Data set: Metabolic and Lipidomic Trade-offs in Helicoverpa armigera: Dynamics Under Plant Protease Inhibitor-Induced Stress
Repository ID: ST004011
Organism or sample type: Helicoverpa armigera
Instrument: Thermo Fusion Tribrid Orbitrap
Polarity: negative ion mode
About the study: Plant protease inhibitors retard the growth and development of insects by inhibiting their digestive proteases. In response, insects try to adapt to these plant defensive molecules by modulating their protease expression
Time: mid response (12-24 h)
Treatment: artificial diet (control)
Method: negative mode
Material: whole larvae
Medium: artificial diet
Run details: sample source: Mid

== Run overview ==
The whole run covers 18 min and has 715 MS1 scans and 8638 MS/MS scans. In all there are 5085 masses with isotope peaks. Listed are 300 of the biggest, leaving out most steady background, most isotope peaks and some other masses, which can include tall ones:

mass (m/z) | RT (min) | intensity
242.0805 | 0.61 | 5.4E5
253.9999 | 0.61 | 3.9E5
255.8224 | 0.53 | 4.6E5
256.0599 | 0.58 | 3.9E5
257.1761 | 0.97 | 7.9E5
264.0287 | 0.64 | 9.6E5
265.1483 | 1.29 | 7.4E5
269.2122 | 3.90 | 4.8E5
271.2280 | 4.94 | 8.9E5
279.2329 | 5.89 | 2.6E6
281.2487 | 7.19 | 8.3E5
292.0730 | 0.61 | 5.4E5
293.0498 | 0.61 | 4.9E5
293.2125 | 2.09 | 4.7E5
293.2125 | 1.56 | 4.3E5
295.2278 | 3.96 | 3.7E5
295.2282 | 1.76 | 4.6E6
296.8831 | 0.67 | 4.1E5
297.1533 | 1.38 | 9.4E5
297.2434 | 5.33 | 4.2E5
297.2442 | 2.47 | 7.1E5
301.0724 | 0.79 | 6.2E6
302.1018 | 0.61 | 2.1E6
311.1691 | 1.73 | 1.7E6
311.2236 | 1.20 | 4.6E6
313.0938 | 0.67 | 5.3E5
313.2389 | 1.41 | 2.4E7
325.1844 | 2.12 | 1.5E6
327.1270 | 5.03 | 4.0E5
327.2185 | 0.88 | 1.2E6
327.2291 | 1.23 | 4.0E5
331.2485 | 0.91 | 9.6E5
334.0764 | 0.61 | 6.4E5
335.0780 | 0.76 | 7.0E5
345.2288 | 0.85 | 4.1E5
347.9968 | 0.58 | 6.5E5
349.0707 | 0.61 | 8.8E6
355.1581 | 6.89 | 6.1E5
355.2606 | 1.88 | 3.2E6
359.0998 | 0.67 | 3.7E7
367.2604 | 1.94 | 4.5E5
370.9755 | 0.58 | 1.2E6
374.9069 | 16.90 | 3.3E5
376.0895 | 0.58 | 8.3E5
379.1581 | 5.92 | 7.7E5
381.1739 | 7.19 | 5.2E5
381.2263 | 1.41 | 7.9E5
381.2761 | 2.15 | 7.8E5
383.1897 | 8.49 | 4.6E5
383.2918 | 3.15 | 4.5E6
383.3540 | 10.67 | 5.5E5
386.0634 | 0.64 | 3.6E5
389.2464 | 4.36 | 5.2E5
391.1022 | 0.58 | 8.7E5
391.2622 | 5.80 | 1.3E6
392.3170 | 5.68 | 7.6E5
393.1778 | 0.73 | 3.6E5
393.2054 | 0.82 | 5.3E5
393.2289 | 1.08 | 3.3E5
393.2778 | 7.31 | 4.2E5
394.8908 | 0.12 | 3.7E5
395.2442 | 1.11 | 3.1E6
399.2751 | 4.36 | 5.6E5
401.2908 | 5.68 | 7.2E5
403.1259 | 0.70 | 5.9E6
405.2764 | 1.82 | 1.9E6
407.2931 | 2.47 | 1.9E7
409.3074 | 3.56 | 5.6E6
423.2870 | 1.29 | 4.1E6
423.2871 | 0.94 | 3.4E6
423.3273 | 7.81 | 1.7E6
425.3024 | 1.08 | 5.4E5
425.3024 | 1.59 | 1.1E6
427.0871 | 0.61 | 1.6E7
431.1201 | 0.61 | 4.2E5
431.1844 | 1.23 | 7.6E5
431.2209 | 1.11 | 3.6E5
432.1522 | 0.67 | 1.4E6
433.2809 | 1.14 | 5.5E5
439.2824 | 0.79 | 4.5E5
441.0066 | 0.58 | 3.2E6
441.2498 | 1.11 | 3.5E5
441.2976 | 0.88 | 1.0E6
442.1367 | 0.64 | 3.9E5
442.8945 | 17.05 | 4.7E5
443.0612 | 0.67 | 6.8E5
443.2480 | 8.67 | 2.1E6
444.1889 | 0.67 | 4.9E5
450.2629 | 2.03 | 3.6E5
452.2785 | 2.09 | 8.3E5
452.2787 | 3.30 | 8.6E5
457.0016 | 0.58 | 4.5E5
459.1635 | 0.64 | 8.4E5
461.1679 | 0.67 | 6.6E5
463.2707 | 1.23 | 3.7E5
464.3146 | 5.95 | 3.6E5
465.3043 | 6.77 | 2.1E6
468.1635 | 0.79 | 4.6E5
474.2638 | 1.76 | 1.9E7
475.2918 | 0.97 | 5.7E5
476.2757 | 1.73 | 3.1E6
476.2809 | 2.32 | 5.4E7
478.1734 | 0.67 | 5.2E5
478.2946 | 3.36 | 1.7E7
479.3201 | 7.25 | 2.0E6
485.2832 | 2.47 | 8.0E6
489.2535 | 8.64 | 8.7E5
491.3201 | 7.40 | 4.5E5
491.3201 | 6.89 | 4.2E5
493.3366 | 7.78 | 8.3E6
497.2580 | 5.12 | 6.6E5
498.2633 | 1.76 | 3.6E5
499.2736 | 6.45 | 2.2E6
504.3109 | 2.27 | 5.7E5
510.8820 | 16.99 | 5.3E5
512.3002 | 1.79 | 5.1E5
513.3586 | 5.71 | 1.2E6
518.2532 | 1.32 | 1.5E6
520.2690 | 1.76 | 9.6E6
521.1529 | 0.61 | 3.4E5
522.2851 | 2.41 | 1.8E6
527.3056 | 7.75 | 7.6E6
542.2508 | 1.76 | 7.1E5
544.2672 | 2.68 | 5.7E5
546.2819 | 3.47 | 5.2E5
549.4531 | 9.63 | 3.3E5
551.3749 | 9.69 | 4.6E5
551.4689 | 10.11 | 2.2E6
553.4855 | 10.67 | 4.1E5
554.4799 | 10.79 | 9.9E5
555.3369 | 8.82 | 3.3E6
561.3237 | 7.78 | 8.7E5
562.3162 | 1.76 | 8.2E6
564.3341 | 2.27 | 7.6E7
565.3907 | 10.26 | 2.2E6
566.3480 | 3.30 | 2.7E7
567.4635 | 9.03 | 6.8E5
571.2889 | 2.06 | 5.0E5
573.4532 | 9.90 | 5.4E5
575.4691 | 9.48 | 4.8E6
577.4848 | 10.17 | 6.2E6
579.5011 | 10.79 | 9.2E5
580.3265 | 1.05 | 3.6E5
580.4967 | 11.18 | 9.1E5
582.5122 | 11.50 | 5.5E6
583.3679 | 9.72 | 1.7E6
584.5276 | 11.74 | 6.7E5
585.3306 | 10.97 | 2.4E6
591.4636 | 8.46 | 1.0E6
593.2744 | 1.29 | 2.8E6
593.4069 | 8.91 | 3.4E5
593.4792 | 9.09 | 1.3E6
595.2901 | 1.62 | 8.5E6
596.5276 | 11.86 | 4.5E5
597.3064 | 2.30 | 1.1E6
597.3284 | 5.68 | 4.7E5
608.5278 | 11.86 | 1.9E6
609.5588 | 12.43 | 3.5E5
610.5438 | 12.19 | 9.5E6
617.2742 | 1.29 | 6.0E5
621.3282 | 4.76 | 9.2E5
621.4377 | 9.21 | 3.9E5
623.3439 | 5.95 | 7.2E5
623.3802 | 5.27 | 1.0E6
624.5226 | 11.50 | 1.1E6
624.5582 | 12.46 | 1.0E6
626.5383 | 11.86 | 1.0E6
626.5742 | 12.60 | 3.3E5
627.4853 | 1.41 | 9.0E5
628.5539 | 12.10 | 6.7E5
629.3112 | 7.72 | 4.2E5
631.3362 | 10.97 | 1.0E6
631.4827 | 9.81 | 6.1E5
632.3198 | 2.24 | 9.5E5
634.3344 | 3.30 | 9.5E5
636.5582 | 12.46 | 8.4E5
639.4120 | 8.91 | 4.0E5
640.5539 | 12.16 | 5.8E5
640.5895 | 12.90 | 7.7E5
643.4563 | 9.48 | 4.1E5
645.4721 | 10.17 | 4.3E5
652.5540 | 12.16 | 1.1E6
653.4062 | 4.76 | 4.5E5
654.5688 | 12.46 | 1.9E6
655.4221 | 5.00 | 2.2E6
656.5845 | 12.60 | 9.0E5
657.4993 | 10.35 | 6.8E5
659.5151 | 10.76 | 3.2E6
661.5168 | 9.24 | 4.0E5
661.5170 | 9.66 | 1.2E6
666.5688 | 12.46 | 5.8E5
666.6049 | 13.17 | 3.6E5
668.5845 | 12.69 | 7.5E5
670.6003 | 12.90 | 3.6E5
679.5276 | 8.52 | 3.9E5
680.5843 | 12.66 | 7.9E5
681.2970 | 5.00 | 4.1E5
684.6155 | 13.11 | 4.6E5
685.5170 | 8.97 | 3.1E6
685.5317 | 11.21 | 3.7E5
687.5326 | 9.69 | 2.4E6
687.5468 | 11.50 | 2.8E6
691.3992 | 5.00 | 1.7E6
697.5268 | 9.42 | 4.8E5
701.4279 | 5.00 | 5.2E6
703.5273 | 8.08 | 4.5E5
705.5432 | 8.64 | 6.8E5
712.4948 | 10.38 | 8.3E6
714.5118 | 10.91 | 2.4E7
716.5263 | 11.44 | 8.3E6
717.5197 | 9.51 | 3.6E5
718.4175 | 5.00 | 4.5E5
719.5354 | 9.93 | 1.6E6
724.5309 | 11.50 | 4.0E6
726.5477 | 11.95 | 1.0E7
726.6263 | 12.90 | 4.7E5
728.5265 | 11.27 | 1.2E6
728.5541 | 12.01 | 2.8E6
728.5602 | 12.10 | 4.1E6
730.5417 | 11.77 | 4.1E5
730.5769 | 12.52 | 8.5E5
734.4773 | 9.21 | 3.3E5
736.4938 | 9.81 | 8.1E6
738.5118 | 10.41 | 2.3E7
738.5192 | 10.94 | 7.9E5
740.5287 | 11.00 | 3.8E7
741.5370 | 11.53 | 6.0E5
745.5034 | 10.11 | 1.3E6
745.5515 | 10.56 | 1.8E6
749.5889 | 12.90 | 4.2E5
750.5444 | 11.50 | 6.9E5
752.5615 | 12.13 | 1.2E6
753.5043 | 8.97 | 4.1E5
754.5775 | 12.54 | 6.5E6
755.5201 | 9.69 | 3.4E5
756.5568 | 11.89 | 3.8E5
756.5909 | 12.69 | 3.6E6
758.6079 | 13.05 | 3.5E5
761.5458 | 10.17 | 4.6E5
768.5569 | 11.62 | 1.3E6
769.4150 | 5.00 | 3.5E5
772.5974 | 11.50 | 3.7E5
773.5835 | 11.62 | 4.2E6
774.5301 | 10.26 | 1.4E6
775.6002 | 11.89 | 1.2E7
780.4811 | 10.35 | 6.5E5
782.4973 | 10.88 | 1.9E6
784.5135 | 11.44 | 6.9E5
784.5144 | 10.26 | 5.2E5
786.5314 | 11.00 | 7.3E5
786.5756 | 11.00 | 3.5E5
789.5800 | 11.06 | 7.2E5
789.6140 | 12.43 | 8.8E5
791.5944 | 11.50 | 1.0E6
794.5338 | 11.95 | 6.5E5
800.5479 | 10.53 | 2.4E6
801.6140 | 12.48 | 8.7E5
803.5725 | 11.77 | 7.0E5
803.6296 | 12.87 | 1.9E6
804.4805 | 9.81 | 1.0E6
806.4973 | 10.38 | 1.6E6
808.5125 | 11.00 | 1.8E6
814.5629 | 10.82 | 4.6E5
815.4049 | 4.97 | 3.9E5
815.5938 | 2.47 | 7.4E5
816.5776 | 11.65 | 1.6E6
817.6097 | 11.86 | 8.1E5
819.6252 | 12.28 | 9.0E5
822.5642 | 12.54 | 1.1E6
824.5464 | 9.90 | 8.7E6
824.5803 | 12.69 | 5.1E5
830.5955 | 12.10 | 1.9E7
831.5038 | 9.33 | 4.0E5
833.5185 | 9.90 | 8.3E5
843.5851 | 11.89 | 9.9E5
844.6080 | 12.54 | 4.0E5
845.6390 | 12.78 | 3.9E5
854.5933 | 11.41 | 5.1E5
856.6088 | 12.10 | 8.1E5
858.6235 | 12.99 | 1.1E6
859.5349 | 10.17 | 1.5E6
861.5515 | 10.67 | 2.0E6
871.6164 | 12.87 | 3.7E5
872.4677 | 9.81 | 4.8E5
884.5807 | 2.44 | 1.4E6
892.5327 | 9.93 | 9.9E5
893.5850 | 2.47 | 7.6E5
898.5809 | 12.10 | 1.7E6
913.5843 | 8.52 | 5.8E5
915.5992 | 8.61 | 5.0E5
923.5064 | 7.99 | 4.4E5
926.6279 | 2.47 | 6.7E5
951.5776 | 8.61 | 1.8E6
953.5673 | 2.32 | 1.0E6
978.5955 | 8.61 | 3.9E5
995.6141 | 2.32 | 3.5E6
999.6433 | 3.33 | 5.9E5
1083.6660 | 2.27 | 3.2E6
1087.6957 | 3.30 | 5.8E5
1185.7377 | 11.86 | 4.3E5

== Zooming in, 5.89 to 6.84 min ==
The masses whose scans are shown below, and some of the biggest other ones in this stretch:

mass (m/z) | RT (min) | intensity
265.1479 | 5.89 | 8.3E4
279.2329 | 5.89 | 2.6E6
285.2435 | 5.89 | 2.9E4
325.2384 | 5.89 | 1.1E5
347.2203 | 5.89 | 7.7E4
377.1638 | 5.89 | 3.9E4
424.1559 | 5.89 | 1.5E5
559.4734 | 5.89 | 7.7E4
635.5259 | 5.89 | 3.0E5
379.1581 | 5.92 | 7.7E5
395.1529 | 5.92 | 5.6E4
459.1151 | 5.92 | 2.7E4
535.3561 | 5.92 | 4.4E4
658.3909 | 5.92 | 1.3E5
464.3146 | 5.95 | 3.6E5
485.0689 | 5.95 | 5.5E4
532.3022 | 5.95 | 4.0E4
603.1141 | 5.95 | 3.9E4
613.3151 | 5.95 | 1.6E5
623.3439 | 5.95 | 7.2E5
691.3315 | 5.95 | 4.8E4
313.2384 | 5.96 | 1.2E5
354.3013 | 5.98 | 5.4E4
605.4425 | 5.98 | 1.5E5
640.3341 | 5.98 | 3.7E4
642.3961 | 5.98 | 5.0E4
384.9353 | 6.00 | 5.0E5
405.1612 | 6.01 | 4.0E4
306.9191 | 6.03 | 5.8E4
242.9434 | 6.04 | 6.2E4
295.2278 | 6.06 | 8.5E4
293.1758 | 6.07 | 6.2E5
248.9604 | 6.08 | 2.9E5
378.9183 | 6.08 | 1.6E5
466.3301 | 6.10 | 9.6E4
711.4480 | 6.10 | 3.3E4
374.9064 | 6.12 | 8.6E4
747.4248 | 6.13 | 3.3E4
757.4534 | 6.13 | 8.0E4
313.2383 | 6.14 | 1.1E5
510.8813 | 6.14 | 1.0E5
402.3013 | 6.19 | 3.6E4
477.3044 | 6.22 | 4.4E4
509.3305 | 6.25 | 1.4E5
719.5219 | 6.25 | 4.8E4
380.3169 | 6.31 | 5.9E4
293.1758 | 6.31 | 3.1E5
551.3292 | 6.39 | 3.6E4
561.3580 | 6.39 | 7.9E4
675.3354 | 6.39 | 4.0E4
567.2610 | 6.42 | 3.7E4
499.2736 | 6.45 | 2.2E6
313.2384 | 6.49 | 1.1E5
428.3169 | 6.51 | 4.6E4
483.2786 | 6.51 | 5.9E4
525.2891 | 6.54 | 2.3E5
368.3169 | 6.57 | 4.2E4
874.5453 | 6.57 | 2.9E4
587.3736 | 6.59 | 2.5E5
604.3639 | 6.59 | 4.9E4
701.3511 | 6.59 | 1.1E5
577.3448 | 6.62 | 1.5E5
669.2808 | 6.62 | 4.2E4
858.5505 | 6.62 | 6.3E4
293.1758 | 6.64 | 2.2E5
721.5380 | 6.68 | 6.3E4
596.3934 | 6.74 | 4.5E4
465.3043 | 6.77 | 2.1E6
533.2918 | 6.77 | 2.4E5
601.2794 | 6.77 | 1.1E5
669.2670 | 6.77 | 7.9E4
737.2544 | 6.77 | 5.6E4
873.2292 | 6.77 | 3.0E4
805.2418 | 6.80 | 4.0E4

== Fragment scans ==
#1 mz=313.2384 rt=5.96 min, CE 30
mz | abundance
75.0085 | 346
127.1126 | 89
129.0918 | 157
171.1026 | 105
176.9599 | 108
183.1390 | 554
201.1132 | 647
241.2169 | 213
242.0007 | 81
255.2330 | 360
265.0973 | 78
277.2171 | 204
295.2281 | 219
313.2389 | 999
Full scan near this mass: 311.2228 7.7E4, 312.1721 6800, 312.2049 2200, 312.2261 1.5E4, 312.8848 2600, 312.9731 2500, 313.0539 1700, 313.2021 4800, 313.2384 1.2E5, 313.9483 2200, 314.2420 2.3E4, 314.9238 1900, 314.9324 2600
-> The ion is C18H33O4-.
Assigned peaks: 313.2389: C18H33O4- (precursor); 295.2281: C18H31O3- (H2O lost); 277.2171: C18H29O2- (2 H2O lost); 255.2330: C16H31O2- (C2H2O2 lost); 241.2169: C15H29O2- (C3H4O2 lost); 201.1132: C10H17O4-; 183.1390: C11H19O2-; 171.1026: C9H15O3-; 129.0918: C7H13O2-; 127.1126: C8H15O-; 75.0085: C2H3O3-

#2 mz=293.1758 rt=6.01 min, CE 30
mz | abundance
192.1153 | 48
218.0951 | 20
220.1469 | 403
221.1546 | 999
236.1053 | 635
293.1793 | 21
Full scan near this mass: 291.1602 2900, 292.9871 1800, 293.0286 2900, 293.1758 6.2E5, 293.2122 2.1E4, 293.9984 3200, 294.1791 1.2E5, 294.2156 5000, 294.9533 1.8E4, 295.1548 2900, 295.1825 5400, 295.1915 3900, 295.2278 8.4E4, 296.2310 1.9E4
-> Formula only (level 4): ion C17H25O4-; adduct uncertain.
Assigned peaks: 293.1793: C17H25O4- (precursor); 236.1053: C13H16O4-•; 221.1546: C14H21O2- (C3H4O2 lost); 220.1469: C14H20O2-•

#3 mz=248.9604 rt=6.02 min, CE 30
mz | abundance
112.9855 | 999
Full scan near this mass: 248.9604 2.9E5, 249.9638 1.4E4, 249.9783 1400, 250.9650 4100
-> Reads as inorganic or metal-containing ion.

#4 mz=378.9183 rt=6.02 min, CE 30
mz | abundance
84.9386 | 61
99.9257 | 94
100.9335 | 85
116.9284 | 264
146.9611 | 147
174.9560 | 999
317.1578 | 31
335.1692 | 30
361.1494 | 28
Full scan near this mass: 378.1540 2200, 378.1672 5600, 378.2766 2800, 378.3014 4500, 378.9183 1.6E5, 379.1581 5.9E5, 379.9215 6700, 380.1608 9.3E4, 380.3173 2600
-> Reads as inorganic or metal-containing ion. The spectrum may be mixed.

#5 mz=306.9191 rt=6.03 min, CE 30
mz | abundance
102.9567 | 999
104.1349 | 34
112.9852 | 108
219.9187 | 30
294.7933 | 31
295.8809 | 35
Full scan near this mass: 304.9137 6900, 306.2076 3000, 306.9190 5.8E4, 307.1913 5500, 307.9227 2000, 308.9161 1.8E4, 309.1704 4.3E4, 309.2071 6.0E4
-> Reads as inorganic or metal-containing ion.

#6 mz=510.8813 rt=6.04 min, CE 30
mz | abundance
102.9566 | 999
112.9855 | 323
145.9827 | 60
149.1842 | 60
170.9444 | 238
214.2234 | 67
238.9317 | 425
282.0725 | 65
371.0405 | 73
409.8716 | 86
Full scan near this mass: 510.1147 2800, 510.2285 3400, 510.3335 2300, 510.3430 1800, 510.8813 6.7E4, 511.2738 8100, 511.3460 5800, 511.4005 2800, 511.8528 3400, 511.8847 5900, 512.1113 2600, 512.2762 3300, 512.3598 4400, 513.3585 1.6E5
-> Reads as inorganic or metal-containing ion.

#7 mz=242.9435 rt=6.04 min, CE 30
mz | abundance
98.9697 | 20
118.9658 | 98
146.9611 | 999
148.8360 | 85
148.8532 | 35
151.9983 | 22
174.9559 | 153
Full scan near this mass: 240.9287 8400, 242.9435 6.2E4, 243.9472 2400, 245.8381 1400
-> Reads as inorganic or metal-containing ion.

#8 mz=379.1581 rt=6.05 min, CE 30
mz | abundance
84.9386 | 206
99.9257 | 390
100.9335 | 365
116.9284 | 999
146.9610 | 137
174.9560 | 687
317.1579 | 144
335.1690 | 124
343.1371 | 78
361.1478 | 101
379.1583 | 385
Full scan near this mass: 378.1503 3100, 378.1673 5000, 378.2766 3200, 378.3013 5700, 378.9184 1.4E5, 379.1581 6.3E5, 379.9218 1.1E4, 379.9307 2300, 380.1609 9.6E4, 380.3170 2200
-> Losses from the precursor: H2O to 361.1478, CO2 to 335.1690.

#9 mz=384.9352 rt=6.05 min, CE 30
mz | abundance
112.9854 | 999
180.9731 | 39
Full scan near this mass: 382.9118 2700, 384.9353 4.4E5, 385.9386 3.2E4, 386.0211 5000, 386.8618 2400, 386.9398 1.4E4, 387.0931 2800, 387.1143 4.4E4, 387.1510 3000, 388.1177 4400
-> Probably not a sample metabolite as such: salt cluster ion, C6O6F9Na2-.

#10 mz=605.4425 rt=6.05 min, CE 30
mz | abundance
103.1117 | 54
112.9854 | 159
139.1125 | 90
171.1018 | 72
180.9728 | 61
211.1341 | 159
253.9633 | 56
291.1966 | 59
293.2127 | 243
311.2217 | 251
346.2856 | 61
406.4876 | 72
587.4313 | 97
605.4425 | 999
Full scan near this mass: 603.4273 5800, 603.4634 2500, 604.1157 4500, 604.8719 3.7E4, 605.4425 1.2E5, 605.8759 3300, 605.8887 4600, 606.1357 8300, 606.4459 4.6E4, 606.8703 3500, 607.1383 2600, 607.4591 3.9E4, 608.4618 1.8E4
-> Best ion formula, uncertain: C36H61O7-. A better scan would help confirm this.
Assigned peaks: 605.4425: C36H61O7- (precursor); 587.4313: C36H59O6- (H2O lost); 311.2217: C18H31O4-; 293.2127: C18H29O3-; 291.1966: C18H27O3-; 211.1341: C12H19O3-; 171.1018: C9H15O3-; 139.1125: C9H15O-

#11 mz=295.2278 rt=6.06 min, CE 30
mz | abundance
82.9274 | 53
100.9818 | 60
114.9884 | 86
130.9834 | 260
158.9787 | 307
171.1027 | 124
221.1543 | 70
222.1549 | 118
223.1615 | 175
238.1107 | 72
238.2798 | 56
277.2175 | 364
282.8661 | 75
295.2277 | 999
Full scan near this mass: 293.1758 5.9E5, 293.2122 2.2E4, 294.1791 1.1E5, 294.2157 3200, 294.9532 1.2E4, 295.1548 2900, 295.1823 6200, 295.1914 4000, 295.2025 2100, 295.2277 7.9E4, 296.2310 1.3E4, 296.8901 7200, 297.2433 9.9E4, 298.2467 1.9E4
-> The ion is C18H31O3-.

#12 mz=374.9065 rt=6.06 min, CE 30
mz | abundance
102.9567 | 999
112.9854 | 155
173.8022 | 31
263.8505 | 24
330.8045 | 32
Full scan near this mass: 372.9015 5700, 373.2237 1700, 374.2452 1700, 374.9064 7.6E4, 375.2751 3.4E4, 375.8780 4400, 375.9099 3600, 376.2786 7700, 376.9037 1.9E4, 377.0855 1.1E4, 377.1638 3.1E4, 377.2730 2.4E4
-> Reads as inorganic or metal-containing ion.

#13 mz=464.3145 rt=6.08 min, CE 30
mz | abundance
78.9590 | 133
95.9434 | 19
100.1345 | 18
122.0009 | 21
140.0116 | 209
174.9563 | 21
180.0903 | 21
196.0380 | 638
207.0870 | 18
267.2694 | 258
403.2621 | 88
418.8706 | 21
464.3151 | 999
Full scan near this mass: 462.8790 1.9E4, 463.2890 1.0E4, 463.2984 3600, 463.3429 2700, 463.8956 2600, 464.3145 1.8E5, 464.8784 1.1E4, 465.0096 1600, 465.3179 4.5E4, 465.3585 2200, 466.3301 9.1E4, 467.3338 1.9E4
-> The ion is C23H47NO6P-. Likely class: Glycerophospholipids.
Assigned peaks: 464.3151: C23H47NO6P- (precursor); 403.2621: C21H40O5P- (C2H7NO lost); 267.2694: C18H35O-; 196.0380: C5H11NO5P-; 140.0116: C2H7NO4P-; 78.9590: O3P-

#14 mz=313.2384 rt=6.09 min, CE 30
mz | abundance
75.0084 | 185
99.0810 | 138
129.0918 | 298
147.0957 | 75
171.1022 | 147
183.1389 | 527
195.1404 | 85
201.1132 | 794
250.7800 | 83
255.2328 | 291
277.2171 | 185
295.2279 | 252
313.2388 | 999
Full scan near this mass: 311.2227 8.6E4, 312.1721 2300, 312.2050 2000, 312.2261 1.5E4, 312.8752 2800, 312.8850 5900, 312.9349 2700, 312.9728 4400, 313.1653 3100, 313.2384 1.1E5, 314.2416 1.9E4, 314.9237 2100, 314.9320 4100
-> The ion is C18H33O4-.
Assigned peaks: 313.2388: C18H33O4- (precursor); 295.2279: C18H31O3- (H2O lost); 277.2171: C18H29O2- (2 H2O lost); 255.2328: C16H31O2- (C2H2O2 lost); 201.1132: C10H17O4-; 183.1389: C11H19O2-; 171.1022: C9H15O3-; 129.0918: C7H13O2-; 99.0810: C6H11O-; 75.0084: C2H3O3-

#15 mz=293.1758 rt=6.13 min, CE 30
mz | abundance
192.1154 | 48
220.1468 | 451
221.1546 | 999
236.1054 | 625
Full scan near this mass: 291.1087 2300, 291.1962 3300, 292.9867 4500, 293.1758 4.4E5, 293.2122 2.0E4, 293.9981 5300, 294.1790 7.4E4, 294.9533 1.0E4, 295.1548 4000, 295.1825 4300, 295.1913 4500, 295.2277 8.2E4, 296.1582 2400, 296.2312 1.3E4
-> Level 4: C17H25O4-.
Assigned peaks: 236.1054: C13H16O4-•; 221.1546: C14H21O2- (C3H4O2 lost); 220.1468: C14H20O2-•

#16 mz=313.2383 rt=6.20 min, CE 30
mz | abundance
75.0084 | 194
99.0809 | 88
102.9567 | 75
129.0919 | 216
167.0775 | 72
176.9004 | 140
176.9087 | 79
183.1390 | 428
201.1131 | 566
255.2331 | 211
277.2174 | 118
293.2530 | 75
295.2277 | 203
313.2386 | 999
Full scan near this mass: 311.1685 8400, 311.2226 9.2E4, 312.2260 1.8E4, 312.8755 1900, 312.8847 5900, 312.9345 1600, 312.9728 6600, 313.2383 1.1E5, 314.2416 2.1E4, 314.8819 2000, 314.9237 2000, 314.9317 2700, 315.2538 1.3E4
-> The ion is C18H33O4-.
Assigned peaks: 313.2386: C18H33O4- (precursor); 295.2277: C18H31O3- (H2O lost); 277.2174: C18H29O2- (2 H2O lost); 255.2331: C16H31O2- (C2H2O2 lost); 201.1131: C10H17O4-; 183.1390: C11H19O2-; 129.0919: C7H13O2-; 99.0809: C6H11O-; 75.0084: C2H3O3-

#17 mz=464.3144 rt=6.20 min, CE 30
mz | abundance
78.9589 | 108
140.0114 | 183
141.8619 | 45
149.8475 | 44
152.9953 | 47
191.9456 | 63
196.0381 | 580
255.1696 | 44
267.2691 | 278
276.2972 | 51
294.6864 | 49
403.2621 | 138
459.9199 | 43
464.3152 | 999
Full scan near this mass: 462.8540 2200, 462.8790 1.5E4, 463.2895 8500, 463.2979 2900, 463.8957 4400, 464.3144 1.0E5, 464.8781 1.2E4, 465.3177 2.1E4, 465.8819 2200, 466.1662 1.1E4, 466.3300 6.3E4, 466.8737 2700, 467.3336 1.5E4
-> The ion is C23H47NO6P-.
Assigned peaks: 464.3152: C23H47NO6P- (precursor); 403.2621: C21H40O5P- (C2H7NO lost); 267.2691: C18H35O-; 196.0381: C5H11NO5P-; 152.9953: C3H6O5P-; 140.0114: C2H7NO4P-; 78.9589: O3P-

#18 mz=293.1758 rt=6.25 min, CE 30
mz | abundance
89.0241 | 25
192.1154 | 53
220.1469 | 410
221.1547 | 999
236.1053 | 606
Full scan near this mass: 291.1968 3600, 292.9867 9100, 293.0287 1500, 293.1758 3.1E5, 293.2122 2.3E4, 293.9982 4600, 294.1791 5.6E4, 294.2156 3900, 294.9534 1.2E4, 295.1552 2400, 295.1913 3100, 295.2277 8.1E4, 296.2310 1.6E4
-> The ion is best explained as C17H25O4-.
Assigned peaks: 236.1053: C13H16O4-•; 221.1547: C14H21O2- (C3H4O2 lost); 220.1469: C14H20O2-•

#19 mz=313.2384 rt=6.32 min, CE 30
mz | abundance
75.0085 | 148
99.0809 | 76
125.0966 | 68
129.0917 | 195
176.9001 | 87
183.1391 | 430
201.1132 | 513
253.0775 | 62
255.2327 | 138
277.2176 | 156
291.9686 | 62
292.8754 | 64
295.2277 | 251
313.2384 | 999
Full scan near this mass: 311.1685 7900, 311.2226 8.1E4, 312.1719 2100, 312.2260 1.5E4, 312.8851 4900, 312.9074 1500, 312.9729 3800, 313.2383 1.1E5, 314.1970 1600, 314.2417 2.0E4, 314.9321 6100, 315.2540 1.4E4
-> The ion is C18H33O4-. Likely class: Fatty Acyls.
Assigned peaks: 313.2384: C18H33O4- (precursor); 295.2277: C18H31O3- (H2O lost); 277.2176: C18H29O2- (2 H2O lost); 255.2327: C16H31O2- (C2H2O2 lost); 201.1132: C10H17O4-; 183.1391: C11H19O2-; 129.0917: C7H13O2-; 125.0966: C8H13O-; 99.0809: C6H11O-; 75.0085: C2H3O3-

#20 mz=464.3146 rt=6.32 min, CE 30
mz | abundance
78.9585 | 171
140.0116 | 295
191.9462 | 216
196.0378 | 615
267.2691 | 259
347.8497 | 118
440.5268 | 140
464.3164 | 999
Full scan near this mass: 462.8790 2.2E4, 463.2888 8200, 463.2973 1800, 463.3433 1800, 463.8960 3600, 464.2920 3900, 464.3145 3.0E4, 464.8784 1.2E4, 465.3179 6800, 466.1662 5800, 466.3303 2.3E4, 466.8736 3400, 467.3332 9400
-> The ion is C23H47NO6P-.
Assigned peaks: 464.3164: C23H47NO6P- (precursor); 267.2691: C18H35O-; 196.0378: C5H11NO5P-; 140.0116: C2H7NO4P-; 78.9585: O3P-

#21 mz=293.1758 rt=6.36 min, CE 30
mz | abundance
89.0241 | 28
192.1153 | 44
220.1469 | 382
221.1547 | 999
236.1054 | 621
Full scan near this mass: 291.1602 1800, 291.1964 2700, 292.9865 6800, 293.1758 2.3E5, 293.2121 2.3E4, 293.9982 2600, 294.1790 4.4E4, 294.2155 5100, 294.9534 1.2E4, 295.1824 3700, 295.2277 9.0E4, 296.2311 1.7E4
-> The ion is best explained as C17H25O4-.
Assigned peaks: 236.1054: C13H16O4-•; 221.1547: C14H21O2- (C3H4O2 lost); 220.1469: C14H20O2-•

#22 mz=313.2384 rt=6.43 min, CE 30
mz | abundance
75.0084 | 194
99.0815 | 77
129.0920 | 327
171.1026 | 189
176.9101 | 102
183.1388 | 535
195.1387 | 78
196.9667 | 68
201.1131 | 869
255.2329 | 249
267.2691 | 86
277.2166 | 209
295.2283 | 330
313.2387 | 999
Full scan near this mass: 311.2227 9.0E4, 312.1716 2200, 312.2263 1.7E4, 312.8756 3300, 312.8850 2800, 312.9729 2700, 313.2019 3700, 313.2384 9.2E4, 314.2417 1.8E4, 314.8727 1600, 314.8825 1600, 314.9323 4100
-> The ion is C18H33O4-. Likely class: Fatty Acyls.
Assigned peaks: 313.2387: C18H33O4- (precursor); 295.2283: C18H31O3- (H2O lost); 277.2166: C18H29O2- (2 H2O lost); 255.2329: C16H31O2- (C2H2O2 lost); 201.1131: C10H17O4-; 195.1387: C12H19O2-; 183.1388: C11H19O2-; 171.1026: C9H15O3-; 129.0920: C7H13O2-; 99.0815: C6H11O-; 75.0084: C2H3O3-

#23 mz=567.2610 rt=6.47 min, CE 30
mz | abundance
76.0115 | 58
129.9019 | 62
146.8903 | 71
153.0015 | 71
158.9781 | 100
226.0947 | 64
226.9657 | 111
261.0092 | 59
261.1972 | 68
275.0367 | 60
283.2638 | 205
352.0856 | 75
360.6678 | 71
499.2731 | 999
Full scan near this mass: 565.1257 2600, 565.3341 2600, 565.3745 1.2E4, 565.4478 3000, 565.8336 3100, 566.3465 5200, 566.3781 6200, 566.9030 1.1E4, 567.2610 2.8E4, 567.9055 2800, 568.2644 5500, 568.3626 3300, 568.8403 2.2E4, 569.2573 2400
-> No confident match or formula.

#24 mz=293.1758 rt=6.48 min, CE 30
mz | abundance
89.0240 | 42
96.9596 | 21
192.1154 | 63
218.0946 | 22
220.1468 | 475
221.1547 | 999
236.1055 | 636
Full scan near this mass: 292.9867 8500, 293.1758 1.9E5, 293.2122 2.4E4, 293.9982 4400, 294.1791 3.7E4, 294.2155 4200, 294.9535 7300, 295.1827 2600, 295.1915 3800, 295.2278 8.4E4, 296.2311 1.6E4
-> The ion is best explained as C17H25O4-.
Assigned peaks: 236.1055: C13H16O4-•; 221.1547: C14H21O2- (C3H4O2 lost); 220.1468: C14H20O2-•; 89.0240: C3H5O3-

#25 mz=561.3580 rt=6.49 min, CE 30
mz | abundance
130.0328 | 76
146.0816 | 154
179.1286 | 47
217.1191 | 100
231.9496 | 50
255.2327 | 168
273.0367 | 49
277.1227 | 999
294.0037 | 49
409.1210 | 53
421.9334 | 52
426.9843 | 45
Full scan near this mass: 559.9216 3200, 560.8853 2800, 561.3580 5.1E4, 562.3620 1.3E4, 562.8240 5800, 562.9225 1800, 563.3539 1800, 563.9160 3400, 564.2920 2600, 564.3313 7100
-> The ion is C28H53N2O7S-.
Assigned peaks: 255.2327: C16H31O2-; 217.1191: C9H17N2O4-; 179.1286: C8H19O4-; 146.0816: C6H12NO3-; 130.0328: C5H8NOS-

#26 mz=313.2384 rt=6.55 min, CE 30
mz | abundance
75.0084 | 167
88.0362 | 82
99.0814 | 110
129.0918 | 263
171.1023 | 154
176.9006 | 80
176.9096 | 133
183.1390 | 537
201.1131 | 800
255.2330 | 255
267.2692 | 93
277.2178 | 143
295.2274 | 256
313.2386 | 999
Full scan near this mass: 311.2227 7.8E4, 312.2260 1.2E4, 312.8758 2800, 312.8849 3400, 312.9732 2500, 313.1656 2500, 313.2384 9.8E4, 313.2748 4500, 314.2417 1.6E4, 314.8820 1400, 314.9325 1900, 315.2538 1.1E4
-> The ion is C18H33O4-. Likely class: Fatty Acyls.
Assigned peaks: 313.2386: C18H33O4- (precursor); 295.2274: C18H31O3- (H2O lost); 277.2178: C18H29O2- (2 H2O lost); 255.2330: C16H31O2- (C2H2O2 lost); 201.1131: C10H17O4-; 183.1390: C11H19O2-; 171.1023: C9H15O3-; 129.0918: C7H13O2-; 99.0814: C6H11O-; 75.0084: C2H3O3-

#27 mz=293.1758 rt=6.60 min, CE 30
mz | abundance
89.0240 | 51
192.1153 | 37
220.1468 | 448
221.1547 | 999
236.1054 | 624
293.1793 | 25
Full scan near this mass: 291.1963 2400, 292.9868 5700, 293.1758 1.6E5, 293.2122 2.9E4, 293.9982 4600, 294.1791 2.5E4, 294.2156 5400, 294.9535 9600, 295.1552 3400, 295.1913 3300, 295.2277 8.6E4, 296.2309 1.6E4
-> The ion is best explained as C17H25O4-.
Assigned peaks: 293.1793: C17H25O4- (precursor); 236.1054: C13H16O4-•; 221.1547: C14H21O2- (C3H4O2 lost); 220.1468: C14H20O2-•; 89.0240: C3H5O3-

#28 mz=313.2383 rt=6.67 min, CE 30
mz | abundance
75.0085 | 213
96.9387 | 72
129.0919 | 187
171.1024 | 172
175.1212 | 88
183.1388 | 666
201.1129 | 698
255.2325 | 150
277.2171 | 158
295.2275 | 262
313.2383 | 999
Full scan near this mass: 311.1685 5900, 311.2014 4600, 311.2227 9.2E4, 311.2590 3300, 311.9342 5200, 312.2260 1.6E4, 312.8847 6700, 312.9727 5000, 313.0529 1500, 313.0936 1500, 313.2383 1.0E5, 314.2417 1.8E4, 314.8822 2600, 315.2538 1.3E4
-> The ion is C18H33O4-.
Assigned peaks: 313.2383: C18H33O4- (precursor); 295.2275: C18H31O3- (H2O lost); 277.2171: C18H29O2- (2 H2O lost); 255.2325: C16H31O2- (C2H2O2 lost); 201.1129: C10H17O4-; 183.1388: C11H19O2-; 171.1024: C9H15O3-; 129.0919: C7H13O2-; 75.0085: C2H3O3-

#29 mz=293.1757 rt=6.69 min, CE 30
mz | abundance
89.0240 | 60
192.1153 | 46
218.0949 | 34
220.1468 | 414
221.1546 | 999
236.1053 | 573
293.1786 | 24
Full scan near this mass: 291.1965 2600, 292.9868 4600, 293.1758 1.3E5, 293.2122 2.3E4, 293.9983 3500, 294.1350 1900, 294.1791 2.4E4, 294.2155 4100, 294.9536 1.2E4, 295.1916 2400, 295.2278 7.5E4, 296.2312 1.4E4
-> Level 4: C17H25O4-.
Assigned peaks: 293.1786: C17H25O4- (precursor); 236.1053: C13H16O4-•; 221.1546: C14H21O2- (C3H4O2 lost); 220.1468: C14H20O2-•; 89.0240: C3H5O3-

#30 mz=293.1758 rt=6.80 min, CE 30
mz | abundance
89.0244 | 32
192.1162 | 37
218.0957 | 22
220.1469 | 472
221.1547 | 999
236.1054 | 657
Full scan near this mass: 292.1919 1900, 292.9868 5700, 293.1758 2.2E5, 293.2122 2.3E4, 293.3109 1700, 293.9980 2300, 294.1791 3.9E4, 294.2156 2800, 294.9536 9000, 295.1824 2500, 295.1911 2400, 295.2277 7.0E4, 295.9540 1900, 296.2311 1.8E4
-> The ion is best explained as C17H25O4-.
Assigned peaks: 236.1054: C13H16O4-•; 221.1547: C14H21O2- (C3H4O2 lost); 220.1469: C14H20O2-•

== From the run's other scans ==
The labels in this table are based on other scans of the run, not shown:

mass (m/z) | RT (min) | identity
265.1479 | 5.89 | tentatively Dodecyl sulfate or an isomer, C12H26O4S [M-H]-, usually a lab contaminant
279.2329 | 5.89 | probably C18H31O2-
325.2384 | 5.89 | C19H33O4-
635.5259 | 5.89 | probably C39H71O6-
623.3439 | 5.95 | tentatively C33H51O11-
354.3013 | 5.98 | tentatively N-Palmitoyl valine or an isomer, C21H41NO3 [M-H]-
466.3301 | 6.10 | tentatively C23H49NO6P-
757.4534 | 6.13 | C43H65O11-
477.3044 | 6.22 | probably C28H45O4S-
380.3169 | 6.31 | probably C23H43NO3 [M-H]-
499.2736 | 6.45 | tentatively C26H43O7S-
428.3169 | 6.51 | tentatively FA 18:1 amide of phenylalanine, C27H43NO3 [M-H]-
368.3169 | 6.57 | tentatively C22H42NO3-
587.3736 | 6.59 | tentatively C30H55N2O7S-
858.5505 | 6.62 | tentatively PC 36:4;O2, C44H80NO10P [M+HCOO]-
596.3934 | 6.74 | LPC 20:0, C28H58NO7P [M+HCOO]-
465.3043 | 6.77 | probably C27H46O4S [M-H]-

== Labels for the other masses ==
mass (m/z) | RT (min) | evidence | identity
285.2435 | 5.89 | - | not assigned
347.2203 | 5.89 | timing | probably [M-H+HCOONa]- of the molecule that gives 279.2329 (C18H32O2)
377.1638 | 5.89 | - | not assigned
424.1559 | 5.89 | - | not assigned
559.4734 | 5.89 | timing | probably [2M-H]- of the molecule that gives 279.2329 (C18H32O2)
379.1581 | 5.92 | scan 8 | not assigned
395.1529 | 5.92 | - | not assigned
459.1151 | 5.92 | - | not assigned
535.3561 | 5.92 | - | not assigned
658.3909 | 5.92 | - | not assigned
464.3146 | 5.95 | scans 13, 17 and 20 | C23H47NO6P-
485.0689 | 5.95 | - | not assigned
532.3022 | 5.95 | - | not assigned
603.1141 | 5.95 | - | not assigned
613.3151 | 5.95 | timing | probably [M+Cl]- of the molecule that gives 623.3439 (tentatively C32H50O9)
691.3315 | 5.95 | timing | probably [M+HCOO+HCOONa]- of the molecule that gives 623.3439 (tentatively C32H50O9)
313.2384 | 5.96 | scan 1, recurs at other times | C18H33O4- (perhaps background, or a peak's tail)
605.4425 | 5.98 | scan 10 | tentatively C36H61O7-
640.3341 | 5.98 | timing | probably [M+NO3]- of the molecule that gives 623.3439 (tentatively C32H50O9)
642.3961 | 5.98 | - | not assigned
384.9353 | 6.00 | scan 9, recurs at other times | probably a salt cluster ion (perhaps background, or a peak's tail)
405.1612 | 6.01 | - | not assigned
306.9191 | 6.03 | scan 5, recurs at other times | probably an inorganic or metal-containing ion (perhaps background, or a peak's tail)
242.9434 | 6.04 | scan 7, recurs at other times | probably an inorganic or metal-containing ion (perhaps background, or a peak's tail)
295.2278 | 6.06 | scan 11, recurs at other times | probably C18H31O3- (perhaps background, or a peak's tail)
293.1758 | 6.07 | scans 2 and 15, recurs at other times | C17H25O4- (perhaps background, or a peak's tail)
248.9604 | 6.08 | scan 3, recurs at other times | probably an inorganic or metal-containing ion (perhaps background, or a peak's tail)
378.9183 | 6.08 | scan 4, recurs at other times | probably an inorganic or metal-containing ion (perhaps background, or a peak's tail)
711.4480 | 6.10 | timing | probably [M-H]- of the molecule that gives 757.4534 (C42H64O9)
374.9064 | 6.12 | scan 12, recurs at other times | probably an inorganic or metal-containing ion (perhaps background, or a peak's tail)
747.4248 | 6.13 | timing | probably [M+Cl]- of the molecule that gives 757.4534 (C42H64O9)
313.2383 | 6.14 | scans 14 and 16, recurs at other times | C18H33O4- (perhaps background, or a peak's tail)
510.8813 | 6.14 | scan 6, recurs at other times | probably an inorganic or metal-containing ion (perhaps background, or a peak's tail)
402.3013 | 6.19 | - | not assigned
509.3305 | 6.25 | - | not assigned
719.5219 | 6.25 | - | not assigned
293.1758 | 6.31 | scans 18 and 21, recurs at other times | C17H25O4- (perhaps background, or a peak's tail)
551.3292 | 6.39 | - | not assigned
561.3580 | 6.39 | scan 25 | C28H53N2O7S-
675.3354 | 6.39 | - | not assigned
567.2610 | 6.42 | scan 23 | not assigned
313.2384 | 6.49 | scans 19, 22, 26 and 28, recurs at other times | C18H33O4- (perhaps background, or a peak's tail)
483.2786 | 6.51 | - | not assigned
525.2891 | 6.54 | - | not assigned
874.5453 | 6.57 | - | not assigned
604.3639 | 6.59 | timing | probably [M+NO3]- of the molecule that gives 587.3736 (tentatively C29H54N2O5S)
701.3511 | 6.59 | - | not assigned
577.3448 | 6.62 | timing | probably [M+Cl]- of the molecule that gives 587.3736 (tentatively C29H54N2O5S)
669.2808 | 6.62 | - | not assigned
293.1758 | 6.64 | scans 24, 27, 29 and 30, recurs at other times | C17H25O4- (perhaps background, or a peak's tail)
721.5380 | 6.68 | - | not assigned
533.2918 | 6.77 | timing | probably [M-H+HCOONa]- of the molecule that gives 465.3043 (C27H46O4S)
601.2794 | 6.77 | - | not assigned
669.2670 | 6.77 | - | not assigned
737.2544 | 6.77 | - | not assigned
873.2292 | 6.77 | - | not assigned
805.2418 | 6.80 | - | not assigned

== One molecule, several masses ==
- At 5.89 min, 3 masses probably come from one molecule, C18H32O2: 279.2329 [M-H]-, 347.2203 [M-H+HCOONa]- and 559.4734 [2M-H]-.
- At 5.95 min, 4 masses probably come from one molecule, C32H50O9: 623.3439 [M+HCOO]-, 613.3151 [M+Cl]-, 640.3341 [M+NO3]- and 691.3315 [M+HCOO+HCOONa]-.
- At 6.13 min, 3 masses probably come from one molecule, C42H64O9: 757.4534 [M+HCOO]-, 711.4480 [M-H]- and 747.4248 [M+Cl]-.
- At 6.59 min, 3 masses probably come from one molecule, C29H54N2O5S: 587.3736 [M+HCOO]-, 577.3448 [M+Cl]- and 604.3639 [M+NO3]-.
- At 6.77 min, 2 masses probably come from one molecule, C27H46O4S: 465.3043 [M-H]- and 533.2918 [M-H+HCOONa]-.